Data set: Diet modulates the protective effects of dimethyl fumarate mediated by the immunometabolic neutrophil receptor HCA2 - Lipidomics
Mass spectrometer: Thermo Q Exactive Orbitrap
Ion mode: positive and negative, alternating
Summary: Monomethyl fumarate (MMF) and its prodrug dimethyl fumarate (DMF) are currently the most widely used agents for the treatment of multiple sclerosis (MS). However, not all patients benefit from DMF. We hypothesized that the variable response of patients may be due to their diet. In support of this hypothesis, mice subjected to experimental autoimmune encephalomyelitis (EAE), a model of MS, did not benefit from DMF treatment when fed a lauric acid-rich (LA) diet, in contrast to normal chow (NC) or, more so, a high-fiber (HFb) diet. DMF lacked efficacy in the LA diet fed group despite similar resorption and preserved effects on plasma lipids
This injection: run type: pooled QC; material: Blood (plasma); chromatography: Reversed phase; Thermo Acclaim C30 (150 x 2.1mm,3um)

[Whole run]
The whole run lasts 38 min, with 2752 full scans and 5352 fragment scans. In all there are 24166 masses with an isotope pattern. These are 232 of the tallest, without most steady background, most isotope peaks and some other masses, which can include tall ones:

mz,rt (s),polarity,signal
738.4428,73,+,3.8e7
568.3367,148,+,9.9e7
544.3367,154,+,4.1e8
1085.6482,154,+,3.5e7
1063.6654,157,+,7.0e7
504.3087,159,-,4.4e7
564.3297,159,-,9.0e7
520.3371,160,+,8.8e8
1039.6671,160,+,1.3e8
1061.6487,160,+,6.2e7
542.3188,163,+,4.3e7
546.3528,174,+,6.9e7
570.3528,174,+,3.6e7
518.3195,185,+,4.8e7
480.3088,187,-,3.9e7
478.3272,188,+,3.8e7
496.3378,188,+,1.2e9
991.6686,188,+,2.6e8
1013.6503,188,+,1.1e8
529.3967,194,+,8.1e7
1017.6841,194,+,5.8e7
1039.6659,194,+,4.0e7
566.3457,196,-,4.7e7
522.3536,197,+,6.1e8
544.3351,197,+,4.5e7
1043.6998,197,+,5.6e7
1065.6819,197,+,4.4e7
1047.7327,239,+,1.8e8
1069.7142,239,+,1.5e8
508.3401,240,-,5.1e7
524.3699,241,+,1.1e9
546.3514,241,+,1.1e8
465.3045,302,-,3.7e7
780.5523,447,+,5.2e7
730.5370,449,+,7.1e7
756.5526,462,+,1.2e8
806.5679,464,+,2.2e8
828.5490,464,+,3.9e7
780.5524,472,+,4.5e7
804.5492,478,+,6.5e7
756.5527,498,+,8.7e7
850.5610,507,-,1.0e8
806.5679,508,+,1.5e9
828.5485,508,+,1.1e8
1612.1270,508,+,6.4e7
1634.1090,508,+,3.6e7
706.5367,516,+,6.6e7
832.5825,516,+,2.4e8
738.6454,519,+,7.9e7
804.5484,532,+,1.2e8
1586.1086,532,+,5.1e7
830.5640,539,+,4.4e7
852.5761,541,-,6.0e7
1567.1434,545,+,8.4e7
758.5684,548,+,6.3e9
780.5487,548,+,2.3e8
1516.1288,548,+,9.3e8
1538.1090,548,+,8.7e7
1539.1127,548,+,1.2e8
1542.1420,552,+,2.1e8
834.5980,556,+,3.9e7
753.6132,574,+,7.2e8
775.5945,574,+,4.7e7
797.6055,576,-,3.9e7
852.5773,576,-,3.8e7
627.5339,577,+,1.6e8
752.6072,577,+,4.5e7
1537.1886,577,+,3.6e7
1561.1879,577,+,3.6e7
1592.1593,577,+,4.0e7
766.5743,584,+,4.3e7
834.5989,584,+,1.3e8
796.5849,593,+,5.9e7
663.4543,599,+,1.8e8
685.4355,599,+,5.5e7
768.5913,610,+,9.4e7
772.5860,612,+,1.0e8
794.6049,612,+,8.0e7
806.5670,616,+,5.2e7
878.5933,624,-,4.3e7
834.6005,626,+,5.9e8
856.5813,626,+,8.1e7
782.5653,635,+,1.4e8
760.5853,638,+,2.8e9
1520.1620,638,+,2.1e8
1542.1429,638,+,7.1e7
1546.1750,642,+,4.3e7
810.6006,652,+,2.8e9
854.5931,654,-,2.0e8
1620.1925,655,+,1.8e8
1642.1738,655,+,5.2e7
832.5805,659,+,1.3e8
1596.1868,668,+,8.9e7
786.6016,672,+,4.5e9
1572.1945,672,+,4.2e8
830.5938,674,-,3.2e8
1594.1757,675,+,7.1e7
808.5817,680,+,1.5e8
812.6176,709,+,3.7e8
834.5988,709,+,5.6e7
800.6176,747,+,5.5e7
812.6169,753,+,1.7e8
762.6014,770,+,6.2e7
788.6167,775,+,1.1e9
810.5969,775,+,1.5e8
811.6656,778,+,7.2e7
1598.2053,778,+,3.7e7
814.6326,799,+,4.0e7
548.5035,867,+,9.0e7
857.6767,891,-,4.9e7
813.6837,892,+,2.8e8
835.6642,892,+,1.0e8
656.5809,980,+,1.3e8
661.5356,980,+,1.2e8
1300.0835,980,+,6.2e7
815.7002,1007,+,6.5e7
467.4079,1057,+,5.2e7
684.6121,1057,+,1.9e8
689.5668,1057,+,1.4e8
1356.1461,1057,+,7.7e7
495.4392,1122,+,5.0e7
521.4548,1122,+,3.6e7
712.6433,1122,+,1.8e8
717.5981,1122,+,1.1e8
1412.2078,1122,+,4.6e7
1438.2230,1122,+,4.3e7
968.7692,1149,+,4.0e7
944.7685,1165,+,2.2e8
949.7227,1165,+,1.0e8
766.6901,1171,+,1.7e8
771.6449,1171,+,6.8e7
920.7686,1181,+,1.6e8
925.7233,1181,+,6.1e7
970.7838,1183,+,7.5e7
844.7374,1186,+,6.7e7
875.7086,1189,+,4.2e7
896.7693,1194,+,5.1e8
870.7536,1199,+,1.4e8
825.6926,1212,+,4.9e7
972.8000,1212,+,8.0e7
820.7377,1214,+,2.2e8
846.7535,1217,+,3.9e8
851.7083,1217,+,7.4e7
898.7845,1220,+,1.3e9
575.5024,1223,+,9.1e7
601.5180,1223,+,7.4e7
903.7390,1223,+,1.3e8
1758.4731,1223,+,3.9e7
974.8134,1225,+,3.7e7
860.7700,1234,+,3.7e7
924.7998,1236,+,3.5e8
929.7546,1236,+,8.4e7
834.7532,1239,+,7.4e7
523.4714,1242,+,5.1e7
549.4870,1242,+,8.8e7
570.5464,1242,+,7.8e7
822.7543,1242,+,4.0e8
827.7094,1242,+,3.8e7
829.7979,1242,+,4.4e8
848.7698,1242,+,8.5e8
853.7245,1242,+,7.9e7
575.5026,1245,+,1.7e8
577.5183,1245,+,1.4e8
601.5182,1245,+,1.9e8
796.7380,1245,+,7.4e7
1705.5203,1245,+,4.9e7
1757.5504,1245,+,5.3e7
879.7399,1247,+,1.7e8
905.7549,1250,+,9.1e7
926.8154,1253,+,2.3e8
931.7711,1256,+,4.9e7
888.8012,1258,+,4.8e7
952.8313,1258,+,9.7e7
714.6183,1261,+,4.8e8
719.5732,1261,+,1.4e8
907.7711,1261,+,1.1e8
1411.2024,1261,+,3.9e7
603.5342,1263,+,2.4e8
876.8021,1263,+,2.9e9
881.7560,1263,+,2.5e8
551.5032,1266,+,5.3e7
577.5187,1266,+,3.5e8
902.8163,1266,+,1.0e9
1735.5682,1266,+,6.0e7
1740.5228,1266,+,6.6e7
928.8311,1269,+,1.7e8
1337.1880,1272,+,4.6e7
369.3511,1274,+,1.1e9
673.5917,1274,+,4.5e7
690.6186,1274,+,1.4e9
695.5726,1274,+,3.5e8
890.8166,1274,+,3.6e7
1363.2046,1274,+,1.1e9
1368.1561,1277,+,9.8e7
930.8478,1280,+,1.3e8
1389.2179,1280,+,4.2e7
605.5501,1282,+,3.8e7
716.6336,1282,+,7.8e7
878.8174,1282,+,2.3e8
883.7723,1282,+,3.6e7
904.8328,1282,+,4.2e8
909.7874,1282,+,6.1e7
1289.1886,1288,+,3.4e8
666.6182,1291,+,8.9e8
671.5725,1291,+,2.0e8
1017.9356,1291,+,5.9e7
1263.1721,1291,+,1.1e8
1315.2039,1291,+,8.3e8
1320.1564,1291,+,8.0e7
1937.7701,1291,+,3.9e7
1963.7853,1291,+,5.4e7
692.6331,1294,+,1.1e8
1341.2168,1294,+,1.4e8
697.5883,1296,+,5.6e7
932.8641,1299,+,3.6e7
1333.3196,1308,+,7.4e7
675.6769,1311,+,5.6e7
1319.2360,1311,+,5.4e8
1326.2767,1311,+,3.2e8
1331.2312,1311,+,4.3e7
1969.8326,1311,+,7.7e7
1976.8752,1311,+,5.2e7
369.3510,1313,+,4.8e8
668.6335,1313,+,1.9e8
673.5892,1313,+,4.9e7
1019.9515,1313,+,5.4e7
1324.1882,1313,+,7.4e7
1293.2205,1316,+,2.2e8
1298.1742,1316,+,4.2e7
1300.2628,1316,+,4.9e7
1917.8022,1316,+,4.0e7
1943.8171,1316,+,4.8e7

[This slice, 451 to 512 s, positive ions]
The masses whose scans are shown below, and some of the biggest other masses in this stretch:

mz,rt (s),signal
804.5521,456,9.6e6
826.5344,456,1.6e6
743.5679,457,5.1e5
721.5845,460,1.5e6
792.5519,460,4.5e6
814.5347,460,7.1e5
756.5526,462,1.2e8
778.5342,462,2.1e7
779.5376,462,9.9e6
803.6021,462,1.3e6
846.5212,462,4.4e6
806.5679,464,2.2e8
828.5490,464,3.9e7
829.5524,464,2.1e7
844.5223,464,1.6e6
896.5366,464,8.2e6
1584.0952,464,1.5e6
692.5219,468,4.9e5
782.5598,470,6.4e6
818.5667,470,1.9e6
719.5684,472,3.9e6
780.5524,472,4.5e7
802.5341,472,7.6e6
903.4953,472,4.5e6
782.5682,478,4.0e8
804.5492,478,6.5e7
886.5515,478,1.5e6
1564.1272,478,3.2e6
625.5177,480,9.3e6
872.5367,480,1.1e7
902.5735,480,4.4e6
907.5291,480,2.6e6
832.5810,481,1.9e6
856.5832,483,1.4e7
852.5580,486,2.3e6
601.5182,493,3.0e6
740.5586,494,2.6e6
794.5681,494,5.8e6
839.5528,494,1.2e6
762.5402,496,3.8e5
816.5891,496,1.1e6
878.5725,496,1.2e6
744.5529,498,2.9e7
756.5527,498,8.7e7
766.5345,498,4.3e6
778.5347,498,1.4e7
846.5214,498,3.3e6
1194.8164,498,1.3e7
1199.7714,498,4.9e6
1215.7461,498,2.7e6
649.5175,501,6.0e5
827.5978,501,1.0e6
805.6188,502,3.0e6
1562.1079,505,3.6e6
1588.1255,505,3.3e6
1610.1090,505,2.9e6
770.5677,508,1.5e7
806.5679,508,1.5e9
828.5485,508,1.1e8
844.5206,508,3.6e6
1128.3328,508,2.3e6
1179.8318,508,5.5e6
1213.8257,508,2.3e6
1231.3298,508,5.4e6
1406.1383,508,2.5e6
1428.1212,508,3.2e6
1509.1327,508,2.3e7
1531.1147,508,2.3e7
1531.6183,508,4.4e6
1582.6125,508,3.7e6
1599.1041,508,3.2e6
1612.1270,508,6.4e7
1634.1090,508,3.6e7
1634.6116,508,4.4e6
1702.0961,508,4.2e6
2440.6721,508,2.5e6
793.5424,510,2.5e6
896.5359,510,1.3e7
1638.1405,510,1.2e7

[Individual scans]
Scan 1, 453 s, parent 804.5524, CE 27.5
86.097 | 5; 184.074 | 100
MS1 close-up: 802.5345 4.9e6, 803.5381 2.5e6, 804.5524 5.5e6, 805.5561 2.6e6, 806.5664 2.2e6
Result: Fragments are those of a phosphatidylcholine. Mass fits PC 38:7, C46H78NO8P, as [M+H]+.

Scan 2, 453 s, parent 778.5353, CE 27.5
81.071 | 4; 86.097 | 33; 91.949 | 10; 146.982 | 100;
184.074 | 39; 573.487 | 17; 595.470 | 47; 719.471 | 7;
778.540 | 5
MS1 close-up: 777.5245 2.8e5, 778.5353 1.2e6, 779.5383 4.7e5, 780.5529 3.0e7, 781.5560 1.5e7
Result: C42H78NNaO8P+; most likely C42H78NO8P as [M+Na]+. No structure assigned. Estimated probability 0.96.

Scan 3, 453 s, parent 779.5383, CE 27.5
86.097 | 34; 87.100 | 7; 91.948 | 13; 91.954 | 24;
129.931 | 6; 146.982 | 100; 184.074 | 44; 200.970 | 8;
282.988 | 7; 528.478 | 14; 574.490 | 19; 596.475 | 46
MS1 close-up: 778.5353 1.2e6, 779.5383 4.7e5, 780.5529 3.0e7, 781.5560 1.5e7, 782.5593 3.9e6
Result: A weak lead: PC 34:3, C42H78NO8P, [M+Na]+. What was isolated is the M+1 isotope of that ion. Estimated probability 0.65.

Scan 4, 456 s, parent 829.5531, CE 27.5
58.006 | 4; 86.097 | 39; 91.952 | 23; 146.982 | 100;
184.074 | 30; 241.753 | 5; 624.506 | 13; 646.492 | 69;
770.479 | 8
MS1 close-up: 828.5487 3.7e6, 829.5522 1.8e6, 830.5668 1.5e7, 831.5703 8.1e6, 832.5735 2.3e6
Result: A weak lead: PC 38:6, C46H80NO8P, [M+Na]+. What was isolated is the M+1 isotope of that ion. Estimated probability 0.67.

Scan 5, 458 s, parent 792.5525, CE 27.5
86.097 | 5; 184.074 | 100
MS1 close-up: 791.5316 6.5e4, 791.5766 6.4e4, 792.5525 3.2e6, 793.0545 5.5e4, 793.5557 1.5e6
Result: Ion formula C45H79NO8P+; adduct and structure open. Estimated probability 0.99.

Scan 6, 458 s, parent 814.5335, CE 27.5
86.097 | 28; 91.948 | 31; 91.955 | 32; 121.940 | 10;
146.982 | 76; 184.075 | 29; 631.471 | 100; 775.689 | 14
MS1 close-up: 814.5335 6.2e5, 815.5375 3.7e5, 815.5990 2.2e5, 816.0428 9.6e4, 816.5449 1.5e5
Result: C45H78NNaO8P+; most likely C45H78NO8P as [M+Na]+. No structure assigned. This scan alone may not settle the call. Estimated probability 0.92.

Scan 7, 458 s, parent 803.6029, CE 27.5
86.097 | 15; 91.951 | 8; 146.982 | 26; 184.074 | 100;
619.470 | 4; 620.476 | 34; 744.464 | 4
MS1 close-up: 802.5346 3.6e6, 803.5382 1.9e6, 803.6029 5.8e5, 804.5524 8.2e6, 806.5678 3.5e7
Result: A weak lead: SM 42:7;O2, C47H83N2O6P, [M+H]+. Estimated probability 0.61. The spectrum may be mixed.

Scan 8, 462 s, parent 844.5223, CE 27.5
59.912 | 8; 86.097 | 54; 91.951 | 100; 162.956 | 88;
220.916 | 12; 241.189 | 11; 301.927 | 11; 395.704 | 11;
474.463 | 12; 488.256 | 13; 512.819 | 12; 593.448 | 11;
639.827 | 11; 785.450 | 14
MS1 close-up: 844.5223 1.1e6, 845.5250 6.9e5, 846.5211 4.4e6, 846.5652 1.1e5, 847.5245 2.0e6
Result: Tentative composition C46H80KNO8P+. This ion alone may not settle the call. Estimated probability 0.65.

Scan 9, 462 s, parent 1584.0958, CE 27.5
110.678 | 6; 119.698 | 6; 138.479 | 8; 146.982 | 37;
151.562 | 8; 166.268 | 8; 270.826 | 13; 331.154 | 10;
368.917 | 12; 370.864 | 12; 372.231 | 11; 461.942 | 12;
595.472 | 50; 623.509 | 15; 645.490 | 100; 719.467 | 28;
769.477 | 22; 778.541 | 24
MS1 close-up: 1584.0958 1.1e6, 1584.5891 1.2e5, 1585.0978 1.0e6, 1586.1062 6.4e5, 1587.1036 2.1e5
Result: Tentative composition C90H157N2O16P2+. This ion alone may not settle the call. Some main peaks are unassigned, so the spectrum may be mixed.

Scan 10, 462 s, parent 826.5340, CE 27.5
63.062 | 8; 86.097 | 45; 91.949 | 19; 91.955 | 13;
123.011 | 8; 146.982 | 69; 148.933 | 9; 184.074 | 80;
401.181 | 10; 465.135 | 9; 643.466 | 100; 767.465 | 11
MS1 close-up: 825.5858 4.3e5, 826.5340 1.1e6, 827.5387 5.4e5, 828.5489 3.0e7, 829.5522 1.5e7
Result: Comes out with scan 1, and the two masses fit one molecule, C46H78NO8P, as [M+H]+ there and [M+Na]+ here. That would make the ion C46H78NNaO8P+.

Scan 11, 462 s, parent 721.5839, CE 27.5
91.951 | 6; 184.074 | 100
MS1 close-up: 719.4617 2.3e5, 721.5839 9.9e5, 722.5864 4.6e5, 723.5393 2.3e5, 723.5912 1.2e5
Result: C39H82N2O7P+; most likely C39H81N2O7P as [M+H]+. No structure assigned. Estimated probability 0.80.

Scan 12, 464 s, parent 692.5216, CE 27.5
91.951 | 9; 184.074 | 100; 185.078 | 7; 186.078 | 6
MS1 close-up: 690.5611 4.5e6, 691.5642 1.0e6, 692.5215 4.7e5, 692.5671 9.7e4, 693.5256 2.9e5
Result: PC 29:0, C37H74NO8P, [M+H]+; phosphatidylcholine by its class-specific fragments. Sum composition; the individual chains are not resolved.

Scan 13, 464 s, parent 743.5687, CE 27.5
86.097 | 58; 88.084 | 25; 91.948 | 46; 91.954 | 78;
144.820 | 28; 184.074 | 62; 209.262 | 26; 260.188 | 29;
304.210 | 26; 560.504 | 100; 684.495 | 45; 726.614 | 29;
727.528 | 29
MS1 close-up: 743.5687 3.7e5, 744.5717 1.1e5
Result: Comes out with scan 11, and the two masses fit one molecule, C39H81N2O7P, as [M+H]+ there and [M+Na]+ here. Likely the lipid SM 34:0;O3 (C39H81N2O7P, [M+Na]+). This ion alone may not settle the call. Estimated probability 0.75.

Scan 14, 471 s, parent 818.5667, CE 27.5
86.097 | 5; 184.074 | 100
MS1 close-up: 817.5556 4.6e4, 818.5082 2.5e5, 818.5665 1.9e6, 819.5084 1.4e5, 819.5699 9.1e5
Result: Ion formula C47H81NO8P+; adduct and structure open. Estimated probability 0.94.

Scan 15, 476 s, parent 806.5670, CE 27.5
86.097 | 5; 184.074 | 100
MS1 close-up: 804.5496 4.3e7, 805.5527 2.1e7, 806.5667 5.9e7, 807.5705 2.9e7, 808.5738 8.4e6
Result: This mass peaks at the same time as that of scan 8, and together they fit one molecule, C46H80NO8P, as [M+K]+ there and [M+H]+ here. [M+H]+ of PC 38:6, C46H80NO8P. Estimated probability 0.96.

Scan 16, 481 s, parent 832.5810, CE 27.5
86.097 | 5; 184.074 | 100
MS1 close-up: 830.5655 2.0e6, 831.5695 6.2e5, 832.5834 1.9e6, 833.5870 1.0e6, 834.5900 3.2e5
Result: Tentative composition C46H84NNaO8P+. This ion alone may not settle the call. Estimated probability 0.87.

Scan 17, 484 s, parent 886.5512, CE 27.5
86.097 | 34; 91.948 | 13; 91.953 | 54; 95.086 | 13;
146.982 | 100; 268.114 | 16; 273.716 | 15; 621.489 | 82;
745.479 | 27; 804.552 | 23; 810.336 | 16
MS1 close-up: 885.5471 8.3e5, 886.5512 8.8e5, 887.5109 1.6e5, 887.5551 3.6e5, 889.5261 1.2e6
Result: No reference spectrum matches. Formula: undetermined. Fragments with one fitting formula: 95.086 C7H11+, 86.097 C5H12N+. Often a marker: 86.097 (leucine or isoleucine immonium); isomers are possible.

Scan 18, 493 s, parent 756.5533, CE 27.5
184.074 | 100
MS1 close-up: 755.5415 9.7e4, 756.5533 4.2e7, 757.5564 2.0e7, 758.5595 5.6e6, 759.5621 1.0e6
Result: C42H79NO8P+; most likely C42H78NO8P as [M+H]+. No structure assigned. Estimated probability 0.93.

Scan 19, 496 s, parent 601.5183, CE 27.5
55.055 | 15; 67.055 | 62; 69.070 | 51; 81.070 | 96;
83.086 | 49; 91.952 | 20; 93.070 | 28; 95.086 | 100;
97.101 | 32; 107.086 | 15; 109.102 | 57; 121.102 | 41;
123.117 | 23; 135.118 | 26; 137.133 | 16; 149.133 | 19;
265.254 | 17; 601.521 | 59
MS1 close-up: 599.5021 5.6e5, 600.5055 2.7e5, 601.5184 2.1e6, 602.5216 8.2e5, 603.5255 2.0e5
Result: C39H69O4+; most likely C39H70O5 as [M+H-H2O]+. No structure assigned. Estimated probability 0.89. Likely class: Glycerolipids.

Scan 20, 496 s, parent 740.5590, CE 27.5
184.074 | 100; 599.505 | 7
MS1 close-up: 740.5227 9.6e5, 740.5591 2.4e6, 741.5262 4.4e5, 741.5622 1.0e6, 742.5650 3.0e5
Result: ether phosphatidylcholine; PC O-34:4; C42H78NO7P; [M+H]+. Sum composition; the individual chains are not resolved.

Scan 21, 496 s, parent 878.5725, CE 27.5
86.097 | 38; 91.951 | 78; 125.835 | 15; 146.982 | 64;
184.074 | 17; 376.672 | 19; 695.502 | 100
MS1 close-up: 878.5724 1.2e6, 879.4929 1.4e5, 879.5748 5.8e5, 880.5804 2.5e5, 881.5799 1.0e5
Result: C50H82NNaO8P+; most likely C50H82NO8P as [M+Na]+. No structure assigned. This scan alone may not settle the call. Estimated probability 0.74.

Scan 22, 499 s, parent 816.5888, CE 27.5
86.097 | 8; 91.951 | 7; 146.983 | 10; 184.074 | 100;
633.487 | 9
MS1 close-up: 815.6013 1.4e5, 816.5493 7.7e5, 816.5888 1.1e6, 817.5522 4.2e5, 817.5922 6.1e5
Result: Tentative composition C46H84NNaO7P+. Estimated probability 0.57. Likely class: Glycerophospholipids.

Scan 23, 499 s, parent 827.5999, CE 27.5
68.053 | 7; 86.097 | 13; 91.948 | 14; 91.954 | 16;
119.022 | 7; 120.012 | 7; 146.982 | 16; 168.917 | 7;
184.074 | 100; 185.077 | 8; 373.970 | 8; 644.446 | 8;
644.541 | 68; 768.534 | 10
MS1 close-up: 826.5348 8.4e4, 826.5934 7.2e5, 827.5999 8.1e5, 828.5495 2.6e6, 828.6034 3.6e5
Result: Likely the lipid PC 38:4;O (C46H84NO9P, [M+H]+). What was isolated is the M+1 isotope of that ion. Estimated probability 0.72.

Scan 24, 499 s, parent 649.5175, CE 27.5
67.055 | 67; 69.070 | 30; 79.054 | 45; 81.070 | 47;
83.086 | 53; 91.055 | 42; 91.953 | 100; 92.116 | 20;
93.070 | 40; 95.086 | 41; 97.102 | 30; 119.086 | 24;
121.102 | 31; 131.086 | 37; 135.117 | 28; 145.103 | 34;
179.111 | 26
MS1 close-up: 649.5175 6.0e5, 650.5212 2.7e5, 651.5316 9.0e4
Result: Ion formula C43H69O4+; adduct and structure open. Estimated probability 0.96.

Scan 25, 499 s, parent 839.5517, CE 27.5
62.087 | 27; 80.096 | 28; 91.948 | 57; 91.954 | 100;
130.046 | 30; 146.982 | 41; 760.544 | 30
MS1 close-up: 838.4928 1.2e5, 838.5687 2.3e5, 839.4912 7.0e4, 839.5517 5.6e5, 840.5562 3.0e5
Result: Tentative composition C45H80N2O10P+. This ion alone may not settle the call. Some main peaks are unassigned, so the spectrum may be mixed.

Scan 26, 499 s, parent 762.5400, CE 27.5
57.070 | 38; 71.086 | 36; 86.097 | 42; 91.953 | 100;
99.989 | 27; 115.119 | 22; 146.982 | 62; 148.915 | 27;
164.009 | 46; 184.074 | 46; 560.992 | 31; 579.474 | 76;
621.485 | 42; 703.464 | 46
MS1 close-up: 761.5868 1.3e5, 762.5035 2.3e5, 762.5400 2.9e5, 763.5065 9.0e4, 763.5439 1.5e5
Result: Appears at about the same time as scan 20, and together they fit one molecule, C42H78NO7P, as [M+H]+ there and [M+Na]+ here. So this ion is probably C42H78NNaO7P+.

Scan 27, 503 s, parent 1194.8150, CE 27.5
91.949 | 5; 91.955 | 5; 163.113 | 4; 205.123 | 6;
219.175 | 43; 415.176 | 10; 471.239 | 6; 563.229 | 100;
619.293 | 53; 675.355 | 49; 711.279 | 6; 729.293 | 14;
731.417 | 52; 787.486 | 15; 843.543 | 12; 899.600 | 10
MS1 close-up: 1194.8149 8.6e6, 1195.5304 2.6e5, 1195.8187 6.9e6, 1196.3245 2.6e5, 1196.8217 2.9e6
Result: Tentative composition C73H112NO12+. Estimated probability 0.35.

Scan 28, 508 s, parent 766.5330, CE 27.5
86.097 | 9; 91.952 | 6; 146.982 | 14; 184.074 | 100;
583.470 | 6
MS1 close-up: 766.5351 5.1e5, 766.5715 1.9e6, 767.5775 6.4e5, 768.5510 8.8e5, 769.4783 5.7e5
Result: Tentative composition C41H78NNaO8P+. This ion alone may not settle the call. Estimated probability 0.75. The spectrum may be mixed.

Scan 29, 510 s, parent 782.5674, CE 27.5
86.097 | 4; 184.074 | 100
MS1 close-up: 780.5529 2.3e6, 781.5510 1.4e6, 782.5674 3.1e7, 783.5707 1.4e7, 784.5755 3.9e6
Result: C44H81NO8P+; most likely C44H80NO8P as [M+H]+. No structure assigned. This scan alone may not settle the call. Estimated probability 0.87.

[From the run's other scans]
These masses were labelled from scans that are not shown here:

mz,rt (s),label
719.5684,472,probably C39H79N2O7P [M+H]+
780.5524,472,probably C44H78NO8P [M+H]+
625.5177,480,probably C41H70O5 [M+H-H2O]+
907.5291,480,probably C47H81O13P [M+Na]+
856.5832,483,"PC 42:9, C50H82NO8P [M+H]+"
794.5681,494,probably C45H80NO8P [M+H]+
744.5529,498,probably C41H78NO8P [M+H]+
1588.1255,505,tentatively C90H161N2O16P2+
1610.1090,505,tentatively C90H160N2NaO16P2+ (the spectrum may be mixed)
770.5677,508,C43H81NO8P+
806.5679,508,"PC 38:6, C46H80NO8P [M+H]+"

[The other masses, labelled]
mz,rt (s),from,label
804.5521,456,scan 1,"PC 38:7, C46H78NO8P [M+H]+"
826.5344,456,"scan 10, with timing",probably [M+Na]+ of the molecule that gives 804.5521 (PC 38:7)
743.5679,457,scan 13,"likely SM 34:0;O3, C39H81N2O7P [M+Na]+"
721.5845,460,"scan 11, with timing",probably [M+H]+ of the molecule that gives 743.5679 (likely SM 34:0;O3)
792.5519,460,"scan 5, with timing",probably [M+H]+ of the molecule that gives 814.5347 (C45H78NO8P)
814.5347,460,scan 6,probably C45H78NO8P [M+Na]+
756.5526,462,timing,probably [M+H]+ of the molecule that gives 778.5342 (C42H78NO8P)
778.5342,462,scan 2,probably C42H78NO8P [M+Na]+
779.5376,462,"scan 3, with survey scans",probably an isotope peak of 778.5342
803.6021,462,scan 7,"tentatively SM 42:7;O2, C47H83N2O6P [M+H]+ (the spectrum may be mixed)"
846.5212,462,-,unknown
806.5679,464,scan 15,"PC 38:6, C46H80NO8P [M+H]+"
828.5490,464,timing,probably [M+Na]+ of the molecule that gives 806.5679 (PC 38:6)
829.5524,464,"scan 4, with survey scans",probably an isotope peak of 828.5490
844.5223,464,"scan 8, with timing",probably [M+K]+ of the molecule that gives 806.5679 (PC 38:6)
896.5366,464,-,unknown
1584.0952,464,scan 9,tentatively C90H157N2O16P2+ (the spectrum may be mixed)
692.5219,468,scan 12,"PC 29:0, C37H74NO8P [M+H]+"
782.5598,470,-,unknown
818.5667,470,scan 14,C47H81NO8P+
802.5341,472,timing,probably [M+Na]+ of the molecule that gives 780.5524 (C44H78NO8P)
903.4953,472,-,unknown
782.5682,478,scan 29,probably C44H80NO8P [M+H]+
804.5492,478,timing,probably [M+Na]+ of the molecule that gives 782.5682 (C44H80NO8P)
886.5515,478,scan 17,unknown
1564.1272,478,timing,probably [2M+H]+ of the molecule that gives 782.5682 (C44H80NO8P)
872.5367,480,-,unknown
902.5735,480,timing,probably [M+NH4]+ of the molecule that gives 907.5291 (C47H81O13P)
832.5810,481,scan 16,tentatively C46H84NNaO8P+
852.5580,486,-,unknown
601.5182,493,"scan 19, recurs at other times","probably C39H70O5 [M+H-H2O]+ (perhaps background, or a peak's tail)"
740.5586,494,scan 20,"PC O-34:4, C42H78NO7P [M+H]+"
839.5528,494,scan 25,tentatively C45H80N2O10P+ (the spectrum may be mixed)
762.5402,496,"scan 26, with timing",probably [M+Na]+ of the molecule that gives 740.5586 (PC O-34:4)
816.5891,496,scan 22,tentatively C46H84NNaO7P+
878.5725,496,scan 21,probably C50H82NO8P [M+Na]+
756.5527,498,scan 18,probably C42H78NO8P [M+H]+
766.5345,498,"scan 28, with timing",probably [M+Na]+ of the molecule that gives 744.5529 (C41H78NO8P)
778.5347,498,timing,probably [M+Na]+ of the molecule that gives 756.5527 (C42H78NO8P)
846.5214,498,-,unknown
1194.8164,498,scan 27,"tentatively C73H112NO12+, which with 1199.7714 and 1215.7461 fits [M+NH4]+ of C73H108O12"
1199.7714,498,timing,probably [M+Na]+ of the molecule that gives 1194.8164 (tentatively C73H108O12)
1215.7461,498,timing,probably [M+K]+ of the molecule that gives 1194.8164 (tentatively C73H108O12)
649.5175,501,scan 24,C43H69O4+
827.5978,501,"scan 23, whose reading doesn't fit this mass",unknown
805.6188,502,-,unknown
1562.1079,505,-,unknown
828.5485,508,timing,probably [M+Na]+ of the molecule that gives 806.5679 (PC 38:6)
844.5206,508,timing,probably [M+K]+ of the molecule that gives 806.5679 (PC 38:6)
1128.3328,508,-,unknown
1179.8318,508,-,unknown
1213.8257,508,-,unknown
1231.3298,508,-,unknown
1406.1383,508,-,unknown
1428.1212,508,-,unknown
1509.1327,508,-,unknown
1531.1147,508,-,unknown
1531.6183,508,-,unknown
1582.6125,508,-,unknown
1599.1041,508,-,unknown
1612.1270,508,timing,probably [2M+H]+ of the molecule that gives 806.5679 (PC 38:6)
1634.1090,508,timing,probably [2M+Na]+ of the molecule that gives 806.5679 (PC 38:6)
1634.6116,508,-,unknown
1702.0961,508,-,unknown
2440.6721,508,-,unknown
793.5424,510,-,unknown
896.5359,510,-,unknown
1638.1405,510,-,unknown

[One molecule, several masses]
- At 456 s, 2 masses probably come from one molecule, PC 38:7 (C46H78NO8P): 804.5521 [M+H]+ and 826.5344 [M+Na]+.
- At 457 s, 2 masses probably come from one molecule, likely SM 34:0;O3 (C39H81N2O7P): 743.5679 [M+Na]+ and 721.5845 [M+H]+.
- At 460 s, 2 masses probably come from one molecule, C45H78NO8P: 814.5347 [M+Na]+ and 792.5519 [M+H]+.
- At 462 s, 2 masses probably come from one molecule, C42H78NO8P: 778.5342 [M+Na]+ and 756.5526 [M+H]+.
- At 464 s, 3 masses probably come from one molecule, PC 38:6 (C46H80NO8P): 806.5679 [M+H]+, 828.5490 [M+Na]+ and 844.5223 [M+K]+.
- At 472 s, 2 masses probably come from one molecule, C44H78NO8P: 780.5524 [M+H]+ and 802.5341 [M+Na]+.
- At 478 s, 3 masses probably come from one molecule, C44H80NO8P: 782.5682 [M+H]+, 804.5492 [M+Na]+ and 1564.1272 [2M+H]+.
- At 480 s, 2 masses probably come from one molecule, C47H81O13P: 907.5291 [M+Na]+ and 902.5735 [M+NH4]+.
- At 494 s, 2 masses probably come from one molecule, PC O-34:4 (C42H78NO7P): 740.5586 [M+H]+ and 762.5402 [M+Na]+.
- At 498 s, 2 masses probably come from one molecule, C42H78NO8P: 756.5527 [M+H]+ and 778.5347 [M+Na]+.
- At 498 s, 2 masses probably come from one molecule, C41H78NO8P: 744.5529 [M+H]+ and 766.5345 [M+Na]+.
- At 498 s, 3 masses probably come from one molecule, C73H108O12: 1194.8164 [M+NH4]+, 1199.7714 [M+Na]+ and 1215.7461 [M+K]+.
- At 508 s, 5 masses probably come from one molecule, PC 38:6 (C46H80NO8P): 806.5679 [M+H]+, 828.5485 [M+Na]+, 844.5206 [M+K]+, 1612.1270 [2M+H]+ and 1634.1090 [2M+Na]+.